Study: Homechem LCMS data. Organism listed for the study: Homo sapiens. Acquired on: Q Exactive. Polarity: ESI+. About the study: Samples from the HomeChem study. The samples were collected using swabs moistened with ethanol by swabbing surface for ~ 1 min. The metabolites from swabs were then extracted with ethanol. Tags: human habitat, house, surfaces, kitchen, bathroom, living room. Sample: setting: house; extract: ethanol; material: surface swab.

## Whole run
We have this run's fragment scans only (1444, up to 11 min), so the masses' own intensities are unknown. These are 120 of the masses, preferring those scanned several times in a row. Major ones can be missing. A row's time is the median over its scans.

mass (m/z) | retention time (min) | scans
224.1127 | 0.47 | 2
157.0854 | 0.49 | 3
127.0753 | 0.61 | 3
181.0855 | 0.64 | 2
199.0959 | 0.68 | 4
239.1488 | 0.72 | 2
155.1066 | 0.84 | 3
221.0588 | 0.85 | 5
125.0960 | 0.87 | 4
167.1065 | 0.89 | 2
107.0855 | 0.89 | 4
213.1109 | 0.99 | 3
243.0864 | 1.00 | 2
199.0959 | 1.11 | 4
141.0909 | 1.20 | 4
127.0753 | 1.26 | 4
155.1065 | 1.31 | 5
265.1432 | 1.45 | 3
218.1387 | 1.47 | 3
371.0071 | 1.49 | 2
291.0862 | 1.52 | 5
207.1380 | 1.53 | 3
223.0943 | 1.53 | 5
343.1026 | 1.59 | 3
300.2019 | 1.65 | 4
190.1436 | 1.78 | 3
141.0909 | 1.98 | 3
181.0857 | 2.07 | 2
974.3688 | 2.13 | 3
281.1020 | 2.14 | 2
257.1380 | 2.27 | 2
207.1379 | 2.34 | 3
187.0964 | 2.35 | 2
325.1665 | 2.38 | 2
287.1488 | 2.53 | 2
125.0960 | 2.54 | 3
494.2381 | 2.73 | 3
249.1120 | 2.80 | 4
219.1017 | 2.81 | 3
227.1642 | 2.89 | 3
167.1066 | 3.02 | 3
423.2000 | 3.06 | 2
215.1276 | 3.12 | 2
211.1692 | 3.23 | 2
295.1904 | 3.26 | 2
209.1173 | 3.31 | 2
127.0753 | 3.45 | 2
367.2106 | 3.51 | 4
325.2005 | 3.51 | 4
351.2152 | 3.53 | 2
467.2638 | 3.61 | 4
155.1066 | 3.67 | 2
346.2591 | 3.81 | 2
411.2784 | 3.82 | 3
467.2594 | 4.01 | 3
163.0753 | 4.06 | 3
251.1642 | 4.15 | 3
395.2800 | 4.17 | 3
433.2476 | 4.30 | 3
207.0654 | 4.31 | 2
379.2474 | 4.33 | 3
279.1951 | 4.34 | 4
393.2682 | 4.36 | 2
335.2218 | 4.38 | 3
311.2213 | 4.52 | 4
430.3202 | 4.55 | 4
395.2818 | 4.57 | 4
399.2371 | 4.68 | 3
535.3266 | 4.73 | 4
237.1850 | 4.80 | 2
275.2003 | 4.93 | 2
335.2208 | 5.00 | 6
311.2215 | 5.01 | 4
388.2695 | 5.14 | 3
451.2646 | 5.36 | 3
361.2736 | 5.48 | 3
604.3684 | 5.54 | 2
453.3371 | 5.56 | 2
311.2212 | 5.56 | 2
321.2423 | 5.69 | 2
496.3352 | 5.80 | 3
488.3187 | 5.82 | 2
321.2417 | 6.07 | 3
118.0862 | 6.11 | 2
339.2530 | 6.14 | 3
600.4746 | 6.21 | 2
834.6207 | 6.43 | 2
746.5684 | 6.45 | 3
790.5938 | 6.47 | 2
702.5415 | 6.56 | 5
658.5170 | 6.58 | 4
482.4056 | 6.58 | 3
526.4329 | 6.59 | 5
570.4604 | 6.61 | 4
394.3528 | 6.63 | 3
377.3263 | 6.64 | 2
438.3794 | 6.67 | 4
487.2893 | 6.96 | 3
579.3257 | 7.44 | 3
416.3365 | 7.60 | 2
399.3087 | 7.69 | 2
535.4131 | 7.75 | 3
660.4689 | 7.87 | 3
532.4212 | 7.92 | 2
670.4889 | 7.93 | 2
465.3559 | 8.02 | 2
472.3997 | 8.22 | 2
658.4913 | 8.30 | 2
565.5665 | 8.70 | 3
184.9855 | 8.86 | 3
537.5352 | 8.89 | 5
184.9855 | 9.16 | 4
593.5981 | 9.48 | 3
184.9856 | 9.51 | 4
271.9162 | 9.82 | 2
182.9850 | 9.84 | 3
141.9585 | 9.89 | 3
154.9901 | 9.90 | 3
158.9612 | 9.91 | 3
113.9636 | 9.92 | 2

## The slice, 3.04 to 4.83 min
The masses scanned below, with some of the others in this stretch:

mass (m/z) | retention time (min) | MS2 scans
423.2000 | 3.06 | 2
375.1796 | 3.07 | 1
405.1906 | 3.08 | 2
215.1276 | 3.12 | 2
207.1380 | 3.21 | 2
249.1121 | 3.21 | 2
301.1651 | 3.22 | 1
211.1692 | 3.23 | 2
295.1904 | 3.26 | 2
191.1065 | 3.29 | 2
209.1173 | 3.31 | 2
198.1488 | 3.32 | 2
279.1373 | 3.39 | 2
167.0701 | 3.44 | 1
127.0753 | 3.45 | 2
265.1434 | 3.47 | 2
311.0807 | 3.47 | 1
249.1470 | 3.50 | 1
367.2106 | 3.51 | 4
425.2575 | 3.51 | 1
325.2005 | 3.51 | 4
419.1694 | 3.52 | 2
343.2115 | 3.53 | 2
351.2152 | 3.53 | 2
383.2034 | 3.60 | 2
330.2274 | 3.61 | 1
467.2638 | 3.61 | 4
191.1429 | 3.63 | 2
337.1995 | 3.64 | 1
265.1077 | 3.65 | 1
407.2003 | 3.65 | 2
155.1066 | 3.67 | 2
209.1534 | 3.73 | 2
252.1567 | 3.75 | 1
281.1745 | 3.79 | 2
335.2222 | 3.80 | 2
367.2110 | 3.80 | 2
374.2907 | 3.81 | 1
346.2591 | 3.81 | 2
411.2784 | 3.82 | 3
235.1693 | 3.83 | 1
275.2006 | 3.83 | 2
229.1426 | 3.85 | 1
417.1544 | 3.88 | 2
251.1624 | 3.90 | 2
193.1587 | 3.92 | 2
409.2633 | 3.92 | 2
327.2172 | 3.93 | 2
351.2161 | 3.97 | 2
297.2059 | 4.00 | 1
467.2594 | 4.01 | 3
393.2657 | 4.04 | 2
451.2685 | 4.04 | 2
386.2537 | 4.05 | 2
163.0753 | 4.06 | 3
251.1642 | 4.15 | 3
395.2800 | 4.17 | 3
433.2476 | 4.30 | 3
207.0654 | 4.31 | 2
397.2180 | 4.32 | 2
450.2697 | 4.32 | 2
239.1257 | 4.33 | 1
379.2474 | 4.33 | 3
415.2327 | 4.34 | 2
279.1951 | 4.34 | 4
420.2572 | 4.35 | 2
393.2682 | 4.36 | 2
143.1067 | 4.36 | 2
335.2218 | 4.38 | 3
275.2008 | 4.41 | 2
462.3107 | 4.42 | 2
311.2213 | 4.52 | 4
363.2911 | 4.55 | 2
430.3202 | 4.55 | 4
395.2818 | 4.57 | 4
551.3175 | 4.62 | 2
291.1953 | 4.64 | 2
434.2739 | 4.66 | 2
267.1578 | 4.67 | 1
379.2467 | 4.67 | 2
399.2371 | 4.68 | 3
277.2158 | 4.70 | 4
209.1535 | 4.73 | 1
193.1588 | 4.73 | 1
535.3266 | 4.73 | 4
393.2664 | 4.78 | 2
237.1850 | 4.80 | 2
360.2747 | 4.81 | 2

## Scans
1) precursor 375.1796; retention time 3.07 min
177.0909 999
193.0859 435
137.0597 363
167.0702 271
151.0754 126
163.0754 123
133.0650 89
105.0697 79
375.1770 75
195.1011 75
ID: Likely formula C21H26O6 ([M+H]+, ion C21H27O6+).
Annotated peaks: m/z 105.0697 C8H9+ | m/z 133.0650 C9H9O+ | m/z 137.0597 C8H9O2+ | m/z 151.0754 C9H11O2+ | m/z 163.0754 C10H11O2+ | m/z 167.0702 C9H11O3+ | m/z 177.0909 C11H13O2+ | m/z 193.0859 C11H13O3+ | m/z 195.1011 C11H15O3+ | m/z 375.1770 C21H27O6+ precursor
Ranked candidates for C21H26O6 [M+H]+: Hexahydrocurcumin, COc1cc(CCC(=O)CC(O)CCc2ccc(O)c(OC)c2)ccc1O: 0.05 | CC=Cc1cc(OC)c(O)c(C(CO)Cc2cc(OC)c(O)c(OC)c2)c1: 0.04 | COc1cc(C2Oc3c(OC)cc(CCCO)cc3C2C)cc(OC)c1O (in silico): 0.04 | something else: 0.87

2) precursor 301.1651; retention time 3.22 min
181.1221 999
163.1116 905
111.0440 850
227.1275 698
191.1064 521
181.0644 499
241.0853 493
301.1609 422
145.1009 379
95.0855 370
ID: Tentative composition C15H25O6+.
Annotated peaks: m/z 95.0855 C7H11+ | m/z 111.0440 C6H7O2+ | m/z 145.1009 C11H13+ | m/z 163.1116 C11H15O+ | m/z 181.1221 C11H17O2+ | m/z 191.1064 C12H15O2+ | m/z 227.1275 C12H19O4+ (loss of C3H6O2) | m/z 301.1609 C15H25O6+ precursor

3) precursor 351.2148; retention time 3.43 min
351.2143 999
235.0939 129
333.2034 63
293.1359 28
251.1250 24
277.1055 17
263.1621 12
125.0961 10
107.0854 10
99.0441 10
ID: Likely formula C18H32O5 ([M+Na]+, ion C18H32NaO5+).
Annotated peaks: m/z 99.0441 C5H7O2+ | m/z 107.0854 C8H11+ | m/z 235.0939 C11H16NaO4+ | m/z 251.1250 C12H20NaO4+ | m/z 263.1621 C14H24NaO3+ (loss of C4H8O2) | m/z 293.1359 C14H22NaO5+ (loss of C4H10) | m/z 333.2034 C18H30NaO4+ (loss of H2O) | m/z 351.2143 C18H32NaO5+ precursor

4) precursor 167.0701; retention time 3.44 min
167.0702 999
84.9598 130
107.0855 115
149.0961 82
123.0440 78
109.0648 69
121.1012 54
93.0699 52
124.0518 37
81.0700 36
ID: Composition C9H11O3+; not identified further. May be an in-source fragment.
Annotated peaks: m/z 81.0700 C6H9+ (loss of C3H2O3) | m/z 93.0699 C7H9+ (loss of C2H2O3) | m/z 109.0648 C7H9O+ (loss of C2H2O2) | m/z 123.0440 C7H7O2+ (loss of C2H4O) | m/z 124.0518 C7H8O2+• | m/z 167.0702 C9H11O3+ precursor

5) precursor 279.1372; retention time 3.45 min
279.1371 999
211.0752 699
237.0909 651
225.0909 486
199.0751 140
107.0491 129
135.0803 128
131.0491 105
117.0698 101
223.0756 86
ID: Likely formula C19H18O2 ([M+H]+, ion C19H19O2+).
Annotated peaks: m/z 107.0491 C7H7O+ | m/z 117.0698 C9H9+ | m/z 131.0491 C9H7O+ | m/z 199.0751 C13H11O2+ (loss of C6H8) | m/z 211.0752 C14H11O2+ (loss of C5H8) | m/z 223.0756 C15H11O2+ (loss of C4H8) | m/z 225.0909 C15H13O2+ (loss of C4H6) | m/z 237.0909 C16H13O2+ (loss of C3H6) | m/z 279.1371 C19H19O2+ precursor

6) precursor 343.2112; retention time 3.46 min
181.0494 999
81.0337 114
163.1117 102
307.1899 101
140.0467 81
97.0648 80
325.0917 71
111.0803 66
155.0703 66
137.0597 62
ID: Likely formula C18H30O6 ([M+H]+, ion C18H31O6+).
Annotated peaks: m/z 81.0337 C5H5O+ | m/z 97.0648 C6H9O+ | m/z 111.0803 C7H11O+ | m/z 137.0597 C8H9O2+ | m/z 155.0703 C8H11O3+ | m/z 163.1117 C11H15O+ | m/z 181.0494 C9H9O4+ | m/z 307.1899 C18H27O4+ (loss of 2 H2O)

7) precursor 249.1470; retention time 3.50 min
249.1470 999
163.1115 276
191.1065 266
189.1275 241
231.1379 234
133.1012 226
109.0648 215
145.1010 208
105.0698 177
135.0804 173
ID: Tentative composition C15H21O3+. This scan alone may not settle the call.
Annotated peaks: m/z 105.0698 C8H9+ | m/z 109.0648 C7H9O+ | m/z 133.1012 C10H13+ | m/z 145.1010 C11H13+ | m/z 163.1115 C11H15O+ (loss of C4H6O2) | m/z 189.1275 C13H17O+ (loss of C2H4O2) | m/z 191.1065 C12H15O2+ (loss of C3H6O) | m/z 231.1379 C15H19O2+ (loss of H2O) | m/z 249.1470 C15H21O3+ precursor

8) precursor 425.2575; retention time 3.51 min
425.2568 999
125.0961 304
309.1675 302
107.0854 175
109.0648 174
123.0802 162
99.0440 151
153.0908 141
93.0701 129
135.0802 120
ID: Fragments with one fitting formula: 109.0648 C7H9O+, 107.0854 C8H11+, 99.0440 C5H7O2+, 93.0701 C7H9+.

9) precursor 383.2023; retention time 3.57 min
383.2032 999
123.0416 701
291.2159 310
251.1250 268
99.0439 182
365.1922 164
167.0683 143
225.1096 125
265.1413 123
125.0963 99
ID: Tentative composition C18H32NaO7+.
Annotated peaks: m/z 99.0439 C5H7O2+ | m/z 123.0416 C5H8NaO2+ | m/z 167.0683 C7H12NaO3+ | m/z 225.1096 C10H18NaO4+ | m/z 251.1250 C12H20NaO4+ | m/z 265.1413 C13H22NaO4+ | m/z 291.2159 C15H31O5+ (loss of C3HNaO2) | m/z 365.1922 C18H30NaO6+ (loss of H2O) | m/z 383.2032 C18H32NaO7+ precursor

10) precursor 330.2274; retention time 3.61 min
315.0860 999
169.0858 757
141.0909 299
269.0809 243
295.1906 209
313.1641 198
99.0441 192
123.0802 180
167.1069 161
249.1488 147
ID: Likely formula C17H28O5 ([M+NH4]+, ion C17H32NO5+).
Annotated peaks: m/z 99.0441 C5H7O2+ | m/z 141.0909 C8H13O2+ | m/z 167.1069 C10H15O2+ | m/z 169.0858 C9H13O3+ | m/z 249.1488 C15H21O3+ | m/z 295.1906 C17H27O4+ (loss of H2O + NH3)

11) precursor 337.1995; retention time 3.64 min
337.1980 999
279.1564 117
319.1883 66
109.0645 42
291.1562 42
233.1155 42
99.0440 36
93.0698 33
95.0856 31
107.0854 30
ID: Losses from the precursor: H2O to 319.1883. Fragments with one fitting formula: 107.0854 C8H11+, 99.0440 C5H7O2+, 95.0856 C7H11+, 93.0698 C7H9+. Formula candidates: C17H30NaO5+ 0.12.

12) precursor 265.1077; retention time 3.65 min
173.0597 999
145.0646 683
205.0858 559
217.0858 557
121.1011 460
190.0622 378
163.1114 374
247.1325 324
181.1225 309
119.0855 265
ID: Tentative composition C14H17O5+.
Annotated peaks: m/z 119.0855 C9H11+ | m/z 145.0646 C10H9O+ | m/z 163.1114 C11H15O+ | m/z 173.0597 C11H9O2+ (loss of C3H8O3) | m/z 181.1225 C11H17O2+ (loss of C3O3) | m/z 190.0622 C11H10O3+• | m/z 205.0858 C12H13O3+ (loss of C2H4O2) | m/z 217.0858 C13H13O3+ (loss of CH4O2)

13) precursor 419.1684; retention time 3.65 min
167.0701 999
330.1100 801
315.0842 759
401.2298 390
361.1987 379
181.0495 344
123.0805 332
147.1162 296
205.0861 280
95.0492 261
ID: Tentatively syringaresinol, COc1cc(C2OCC3C(c4cc(OC)c(O)c(OC)c4)OCC23)cc(OC)c1O (C22H26O8, [M+H]+).
Annotated peaks: m/z 95.0492 C6H7O+ | m/z 147.1162 C11H15+ | m/z 167.0701 C9H11O3+ | m/z 181.0495 C9H9O4+ | m/z 205.0861 C12H13O3+ | m/z 330.1100 C18H18O6+•
Ranked candidates for C22H26O8 [M+H]+: syringaresinol, COc1cc(C2OCC3C(c4cc(OC)c(O)c(OC)c4)OCC23)cc(OC)c1O: 0.53 | something else: 0.47

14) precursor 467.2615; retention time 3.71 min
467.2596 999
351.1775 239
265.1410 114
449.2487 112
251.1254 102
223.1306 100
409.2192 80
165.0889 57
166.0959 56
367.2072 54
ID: Tentative composition C23H40NaO8+. This scan alone may not settle the call.
Annotated peaks: m/z 165.0889 C8H14NaO2+ | m/z 223.1306 C11H20NaO3+ | m/z 251.1254 C12H20NaO4+ | m/z 265.1410 C13H22NaO4+ | m/z 351.1775 C17H28NaO6+ | m/z 409.2192 C20H34NaO7+ (loss of C3H6O) | m/z 449.2487 C23H38NaO7+ (loss of H2O) | m/z 467.2596 C23H40NaO8+ precursor

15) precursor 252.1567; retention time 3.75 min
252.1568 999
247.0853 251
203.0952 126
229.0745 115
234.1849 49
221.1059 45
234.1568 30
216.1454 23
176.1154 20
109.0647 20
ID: Composition C12H23NNaO3+; not identified further. Another ion of the same compound would help confirm this.

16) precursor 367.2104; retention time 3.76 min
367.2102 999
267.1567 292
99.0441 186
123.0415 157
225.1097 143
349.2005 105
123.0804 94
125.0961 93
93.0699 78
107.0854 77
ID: Tentative composition C20H31O6+. This scan alone may not settle the call.
Annotated peaks: m/z 93.0699 C7H9+ | m/z 99.0441 C5H7O2+ | m/z 107.0854 C8H11+ | m/z 349.2005 C20H29O5+ (loss of H2O) | m/z 367.2102 C20H31O6+ precursor

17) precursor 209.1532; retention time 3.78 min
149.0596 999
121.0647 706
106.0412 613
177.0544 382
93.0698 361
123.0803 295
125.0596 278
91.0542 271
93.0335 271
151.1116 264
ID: Composition C13H21O2+; not identified further.
Annotated peaks: m/z 91.0542 C7H7+ | m/z 93.0335 C6H5O+ | m/z 93.0698 C7H9+ | m/z 106.0412 C7H6O+• | m/z 121.0647 C8H9O+ (loss of C5H12O) | m/z 125.0596 C7H9O2+ (loss of C6H12) | m/z 151.1116 C10H15O+ (loss of C3H6O)

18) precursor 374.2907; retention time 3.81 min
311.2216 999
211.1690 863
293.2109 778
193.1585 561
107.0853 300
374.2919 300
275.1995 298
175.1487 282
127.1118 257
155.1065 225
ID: Formula candidates: C20H40NO5+ 0.70. If C20H40NO5+: fragments: 311.2216 C18H31O4+, 293.2109 C18H29O3+, 275.1995 C18H27O2+, 211.1690 C13H23O2+, 193.1585 C13H21O+, 175.1487 C13H19+, 155.1065 C9H15O2+, 127.1118 C8H15O+, 107.0853 C8H11+.

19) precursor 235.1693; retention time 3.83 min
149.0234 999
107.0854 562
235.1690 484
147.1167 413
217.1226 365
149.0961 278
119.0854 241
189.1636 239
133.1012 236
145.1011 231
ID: Composition C15H23O2+; not identified further.
Annotated peaks: m/z 107.0854 C8H11+ | m/z 119.0854 C9H11+ | m/z 133.1012 C10H13+ | m/z 145.1011 C11H13+ (loss of C4H10O2) | m/z 147.1167 C11H15+ (loss of C4H8O2) | m/z 149.0961 C10H13O+ (loss of C5H10O) | m/z 189.1636 C14H21+ (loss of CH2O2) | m/z 235.1690 C15H23O2+ precursor

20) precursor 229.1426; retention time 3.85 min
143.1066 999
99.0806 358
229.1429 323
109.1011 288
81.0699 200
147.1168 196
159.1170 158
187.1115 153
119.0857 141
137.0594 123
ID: Tentative composition C12H21O4+.
Annotated peaks: m/z 81.0699 C6H9+ | m/z 99.0806 C6H11O+ | m/z 109.1011 C8H13+ | m/z 119.0857 C9H11+ | m/z 143.1066 C8H15O2+ (loss of C4H6O2) | m/z 147.1168 C11H15+ | m/z 229.1429 C12H21O4+ precursor

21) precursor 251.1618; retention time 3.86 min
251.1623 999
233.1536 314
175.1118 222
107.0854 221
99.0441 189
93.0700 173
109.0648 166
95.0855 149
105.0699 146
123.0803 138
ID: Fragments with one fitting formula: 99.0441 C5H7O2+, 95.0855 C7H11+.

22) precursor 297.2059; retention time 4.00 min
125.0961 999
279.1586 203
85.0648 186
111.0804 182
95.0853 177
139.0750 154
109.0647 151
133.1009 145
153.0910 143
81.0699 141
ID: Tentative composition C17H29O4+.
Annotated peaks: m/z 81.0699 C6H9+ | m/z 85.0648 C5H9O+ | m/z 95.0853 C7H11+ | m/z 109.0647 C7H9O+ | m/z 111.0804 C7H11O+ | m/z 133.1009 C10H13+ | m/z 139.0750 C8H11O2+ | m/z 153.0910 C9H13O2+

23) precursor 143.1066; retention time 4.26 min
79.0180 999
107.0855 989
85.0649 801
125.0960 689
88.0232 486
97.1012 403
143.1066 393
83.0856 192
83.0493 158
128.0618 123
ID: Likely formula C8H14O2 ([M+H]+, ion C8H15O2+).
Annotated peaks: m/z 83.0493 C5H7O+ (loss of C3H8O) | m/z 83.0856 C6H11+ (loss of C2H4O2) | m/z 85.0649 C5H9O+ (loss of C3H6O) | m/z 97.1012 C7H13+ (loss of CH2O2) | m/z 107.0855 C8H11+ (loss of 2 H2O) | m/z 143.1066 C8H15O2+ precursor
Ranked candidates for C8H14O2 [M+H]+: octane-2,7-dione, CC(=O)CCCCC(C)=O: 0.08 | 3-methylheptane-2,6-dione, CC(=O)CCC(C)C(C)=O: 0.04 | 2-methyl-6-oxoheptanal, CC(=O)CCCC(C)C=O: 0.03 | something else: 0.85

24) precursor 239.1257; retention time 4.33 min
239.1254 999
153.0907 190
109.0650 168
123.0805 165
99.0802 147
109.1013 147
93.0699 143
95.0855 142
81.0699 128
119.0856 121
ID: Tentative composition C11H20NaO4+. Another ion of the same compound would help confirm this.
Annotated peaks: m/z 81.0699 C6H9+ | m/z 93.0699 C7H9+ | m/z 95.0855 C7H11+ | m/z 99.0802 C6H11O+ | m/z 109.0650 C7H9O+ | m/z 109.1013 C8H13+ | m/z 119.0856 C9H11+ | m/z 153.0907 C9H13O2+ | m/z 239.1254 C11H20NaO4+ precursor

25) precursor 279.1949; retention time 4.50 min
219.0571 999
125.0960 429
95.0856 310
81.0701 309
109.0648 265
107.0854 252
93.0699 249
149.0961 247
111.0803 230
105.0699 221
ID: Composition C17H27O3+; not identified further.
Annotated peaks: m/z 81.0701 C6H9+ | m/z 93.0699 C7H9+ | m/z 95.0856 C7H11+ | m/z 105.0699 C8H9+ | m/z 107.0854 C8H11+ | m/z 109.0648 C7H9O+ | m/z 111.0803 C7H11O+ | m/z 149.0961 C10H13O+

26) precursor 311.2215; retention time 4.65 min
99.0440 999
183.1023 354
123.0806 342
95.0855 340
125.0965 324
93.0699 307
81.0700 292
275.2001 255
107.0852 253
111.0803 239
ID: Tentative composition C18H31O4+.
Annotated peaks: m/z 81.0700 C6H9+ | m/z 93.0699 C7H9+ | m/z 95.0855 C7H11+ | m/z 99.0440 C5H7O2+ | m/z 107.0852 C8H11+ | m/z 111.0803 C7H11O+ | m/z 183.1023 C10H15O3+ | m/z 275.2001 C18H27O2+ (loss of 2 H2O)

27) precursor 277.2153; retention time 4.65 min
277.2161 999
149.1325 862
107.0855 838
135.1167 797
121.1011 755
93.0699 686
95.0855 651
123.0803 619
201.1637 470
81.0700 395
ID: Composition C18H29O2+; not identified further. Likely class: Prenol lipids.
Annotated peaks: m/z 81.0700 C6H9+ | m/z 93.0699 C7H9+ | m/z 95.0855 C7H11+ | m/z 107.0855 C8H11+ | m/z 135.1167 C10H15+ | m/z 149.1325 C11H17+ | m/z 201.1637 C15H21+ (loss of C3H8O2) | m/z 277.2161 C18H29O2+ precursor

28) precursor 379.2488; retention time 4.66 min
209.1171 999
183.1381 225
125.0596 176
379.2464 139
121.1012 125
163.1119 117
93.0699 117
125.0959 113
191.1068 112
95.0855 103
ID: Composition C22H35O5+; not identified further.
Annotated peaks: m/z 93.0699 C7H9+ | m/z 95.0855 C7H11+ | m/z 125.0596 C7H9O2+ | m/z 163.1119 C11H15O+ | m/z 183.1381 C11H19O2+ | m/z 191.1068 C12H15O2+ | m/z 209.1171 C12H17O3+ | m/z 379.2464 C22H35O5+ precursor

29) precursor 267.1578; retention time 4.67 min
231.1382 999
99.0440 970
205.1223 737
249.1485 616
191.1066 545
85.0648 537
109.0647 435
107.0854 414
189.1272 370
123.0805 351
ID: Tentative composition C15H23O4+.
Annotated peaks: m/z 85.0648 C5H9O+ | m/z 99.0440 C5H7O2+ | m/z 107.0854 C8H11+ | m/z 109.0647 C7H9O+ | m/z 189.1272 C13H17O+ (loss of C2H6O3) | m/z 191.1066 C12H15O2+ (loss of C3H8O2) | m/z 205.1223 C13H17O2+ (loss of C2H6O2) | m/z 231.1382 C15H19O2+ (loss of 2 H2O) | m/z 249.1485 C15H21O3+ (loss of H2O)

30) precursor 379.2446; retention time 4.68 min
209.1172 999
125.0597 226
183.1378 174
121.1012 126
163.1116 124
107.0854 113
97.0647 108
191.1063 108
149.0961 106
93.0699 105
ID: Fragments with one fitting formula: 163.1116 C11H15O+, 149.0961 C10H13O+, 125.0597 C7H9O2+, 107.0854 C8H11+, 97.0647 C6H9O+, 93.0699 C7H9+. Formula candidates: C17H35N2O7+ 0.24; C20H36NaO5+ 0.18.

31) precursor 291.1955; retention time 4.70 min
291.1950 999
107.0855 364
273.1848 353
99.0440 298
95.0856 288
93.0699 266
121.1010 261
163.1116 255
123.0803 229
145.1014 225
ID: Composition C18H27O3+; not identified further.
Annotated peaks: m/z 93.0699 C7H9+ | m/z 95.0856 C7H11+ | m/z 99.0440 C5H7O2+ | m/z 107.0855 C8H11+ | m/z 145.1014 C11H13+ | m/z 163.1116 C11H15O+ | m/z 273.1848 C18H25O2+ (loss of H2O) | m/z 291.1950 C18H27O3+ precursor

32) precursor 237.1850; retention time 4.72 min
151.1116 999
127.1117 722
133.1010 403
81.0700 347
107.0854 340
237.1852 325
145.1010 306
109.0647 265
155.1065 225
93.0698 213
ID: Composition C15H25O2+; not identified further.
Annotated peaks: m/z 81.0700 C6H9+ | m/z 93.0698 C7H9+ | m/z 107.0854 C8H11+ | m/z 109.0647 C7H9O+ | m/z 127.1117 C8H15O+ | m/z 133.1010 C10H13+ | m/z 151.1116 C10H15O+ (loss of C5H10O) | m/z 155.1065 C9H15O2+ (loss of C6H10) | m/z 237.1852 C15H25O2+ precursor

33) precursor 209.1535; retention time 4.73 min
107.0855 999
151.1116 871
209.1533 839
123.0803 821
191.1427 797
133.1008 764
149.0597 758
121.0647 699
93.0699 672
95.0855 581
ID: Composition C13H21O2+; not identified further.
Annotated peaks: m/z 93.0699 C7H9+ | m/z 95.0855 C7H11+ | m/z 107.0855 C8H11+ | m/z 121.0647 C8H9O+ (loss of C5H12O) | m/z 133.1008 C10H13+ (loss of C3H8O2) | m/z 151.1116 C10H15O+ (loss of C3H6O) | m/z 191.1427 C13H19O+ (loss of H2O) | m/z 209.1533 C13H21O2+ precursor

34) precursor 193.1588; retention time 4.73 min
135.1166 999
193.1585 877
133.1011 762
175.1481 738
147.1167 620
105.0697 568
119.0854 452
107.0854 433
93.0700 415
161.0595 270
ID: Composition C13H21O+; not identified further.
Annotated peaks: m/z 93.0700 C7H9+ | m/z 105.0697 C8H9+ (loss of C5H12O) | m/z 107.0854 C8H11+ (loss of C5H10O) | m/z 119.0854 C9H11+ (loss of C4H10O) | m/z 133.1011 C10H13+ (loss of C3H8O) | m/z 135.1166 C10H15+ (loss of C3H6O) | m/z 147.1167 C11H15+ (loss of C2H6O) | m/z 175.1481 C13H19+ (loss of H2O) | m/z 193.1585 C13H21O+ precursor

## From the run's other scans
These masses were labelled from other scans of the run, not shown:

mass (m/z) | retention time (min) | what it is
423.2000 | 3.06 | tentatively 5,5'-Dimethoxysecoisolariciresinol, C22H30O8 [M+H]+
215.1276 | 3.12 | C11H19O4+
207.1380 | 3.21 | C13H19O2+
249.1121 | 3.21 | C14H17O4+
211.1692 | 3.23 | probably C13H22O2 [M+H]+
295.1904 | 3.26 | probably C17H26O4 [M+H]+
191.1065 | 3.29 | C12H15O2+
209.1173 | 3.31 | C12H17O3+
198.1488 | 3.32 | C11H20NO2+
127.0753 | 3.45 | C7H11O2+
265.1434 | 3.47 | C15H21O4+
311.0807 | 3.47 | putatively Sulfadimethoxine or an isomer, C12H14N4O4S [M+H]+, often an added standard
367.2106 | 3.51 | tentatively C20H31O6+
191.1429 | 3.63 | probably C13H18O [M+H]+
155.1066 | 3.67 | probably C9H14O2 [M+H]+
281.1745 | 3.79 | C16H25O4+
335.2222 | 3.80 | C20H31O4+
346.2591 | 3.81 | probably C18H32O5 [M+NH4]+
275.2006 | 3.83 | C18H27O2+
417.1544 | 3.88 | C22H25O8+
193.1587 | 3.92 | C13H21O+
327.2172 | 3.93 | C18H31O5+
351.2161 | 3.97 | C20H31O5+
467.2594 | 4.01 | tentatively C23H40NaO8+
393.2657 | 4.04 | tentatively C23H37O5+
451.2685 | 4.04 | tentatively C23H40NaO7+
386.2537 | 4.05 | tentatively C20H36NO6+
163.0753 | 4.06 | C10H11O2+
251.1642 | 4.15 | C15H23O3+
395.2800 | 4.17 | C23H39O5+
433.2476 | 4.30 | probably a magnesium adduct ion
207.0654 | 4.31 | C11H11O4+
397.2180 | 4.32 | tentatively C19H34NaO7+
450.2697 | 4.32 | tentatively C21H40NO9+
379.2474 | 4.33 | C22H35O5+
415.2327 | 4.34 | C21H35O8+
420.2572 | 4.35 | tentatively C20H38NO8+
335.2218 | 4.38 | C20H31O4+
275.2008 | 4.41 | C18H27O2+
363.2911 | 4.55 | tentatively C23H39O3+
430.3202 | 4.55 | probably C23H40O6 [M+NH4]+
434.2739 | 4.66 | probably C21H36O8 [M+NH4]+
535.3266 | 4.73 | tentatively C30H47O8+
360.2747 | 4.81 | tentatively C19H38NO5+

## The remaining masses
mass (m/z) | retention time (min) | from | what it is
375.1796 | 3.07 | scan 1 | probably C21H26O6 [M+H]+
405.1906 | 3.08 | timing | probably [M+H-H2O]+ of the molecule that gives 423.2000 (tentatively 5,5'-Dimethoxysecoisolariciresinol)
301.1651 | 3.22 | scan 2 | tentatively C15H25O6+
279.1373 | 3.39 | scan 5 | probably C19H18O2 [M+H]+
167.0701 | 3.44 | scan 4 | C9H11O3+
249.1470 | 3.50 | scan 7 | tentatively C15H21O3+
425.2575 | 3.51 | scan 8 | not assigned
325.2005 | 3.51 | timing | probably [M+H-H2O]+ of the molecule that gives 343.2115 (C18H30O6)
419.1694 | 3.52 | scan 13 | tentatively syringaresinol, C22H26O8 [M+H]+
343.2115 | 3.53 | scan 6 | probably C18H30O6 [M+H]+
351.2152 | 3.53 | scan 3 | probably C18H32O5 [M+Na]+
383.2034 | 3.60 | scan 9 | tentatively C18H32NaO7+
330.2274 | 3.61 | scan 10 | probably C17H28O5 [M+NH4]+
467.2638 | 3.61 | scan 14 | tentatively C23H40NaO8+
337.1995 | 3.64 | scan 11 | not assigned
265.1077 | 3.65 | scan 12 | tentatively C14H17O5+
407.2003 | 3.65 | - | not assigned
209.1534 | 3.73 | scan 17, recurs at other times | C13H21O2+ (perhaps background, or a peak's tail)
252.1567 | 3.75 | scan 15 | probably C12H23NNaO3+
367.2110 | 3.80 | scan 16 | tentatively C20H31O6+
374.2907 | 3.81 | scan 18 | not assigned
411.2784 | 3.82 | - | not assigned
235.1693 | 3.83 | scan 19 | C15H23O2+
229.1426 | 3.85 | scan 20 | tentatively C12H21O4+
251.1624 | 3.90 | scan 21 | not assigned
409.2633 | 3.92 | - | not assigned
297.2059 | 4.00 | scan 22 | tentatively C17H29O4+
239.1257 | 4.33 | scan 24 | tentatively C11H20NaO4+
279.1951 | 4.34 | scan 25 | C17H27O3+
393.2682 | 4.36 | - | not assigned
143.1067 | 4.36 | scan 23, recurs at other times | probably C8H14O2 [M+H]+ (perhaps background, or a peak's tail)
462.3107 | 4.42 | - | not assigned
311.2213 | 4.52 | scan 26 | tentatively C18H31O4+
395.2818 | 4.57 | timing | probably [M+H-H2O]+ of the molecule that gives 430.3202 (C23H40O6)
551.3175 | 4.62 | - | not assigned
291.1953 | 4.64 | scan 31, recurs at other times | C18H27O3+ (perhaps background, or a peak's tail)
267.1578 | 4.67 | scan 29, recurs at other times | tentatively C15H23O4+ (perhaps background, or a peak's tail)
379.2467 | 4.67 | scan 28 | C22H35O5+
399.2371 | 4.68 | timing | probably [M+H-H2O]+ of the molecule that gives 434.2739 (C21H36O8)
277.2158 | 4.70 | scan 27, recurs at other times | C18H29O2+ (perhaps background, or a peak's tail)
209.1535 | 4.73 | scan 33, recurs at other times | C13H21O2+ (perhaps background, or a peak's tail)
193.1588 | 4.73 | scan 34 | C13H21O+
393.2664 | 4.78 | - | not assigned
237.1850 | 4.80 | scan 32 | C15H25O2+

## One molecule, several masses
- At 3.06 min, 2 masses probably come from one molecule, tentatively 5,5'-Dimethoxysecoisolariciresinol (C22H30O8): 423.2000 [M+H]+ and 405.1906 [M+H-H2O]+.
- At 3.53 min, 2 masses probably come from one molecule, C18H30O6: 343.2115 [M+H]+ and 325.2005 [M+H-H2O]+.
- At 4.55 min, 2 masses probably come from one molecule, C23H40O6: 430.3202 [M+NH4]+ and 395.2818 [M+H-H2O]+.
- At 4.66 min, 2 masses probably come from one molecule, C21H36O8: 434.2739 [M+NH4]+ and 399.2371 [M+H-H2O]+.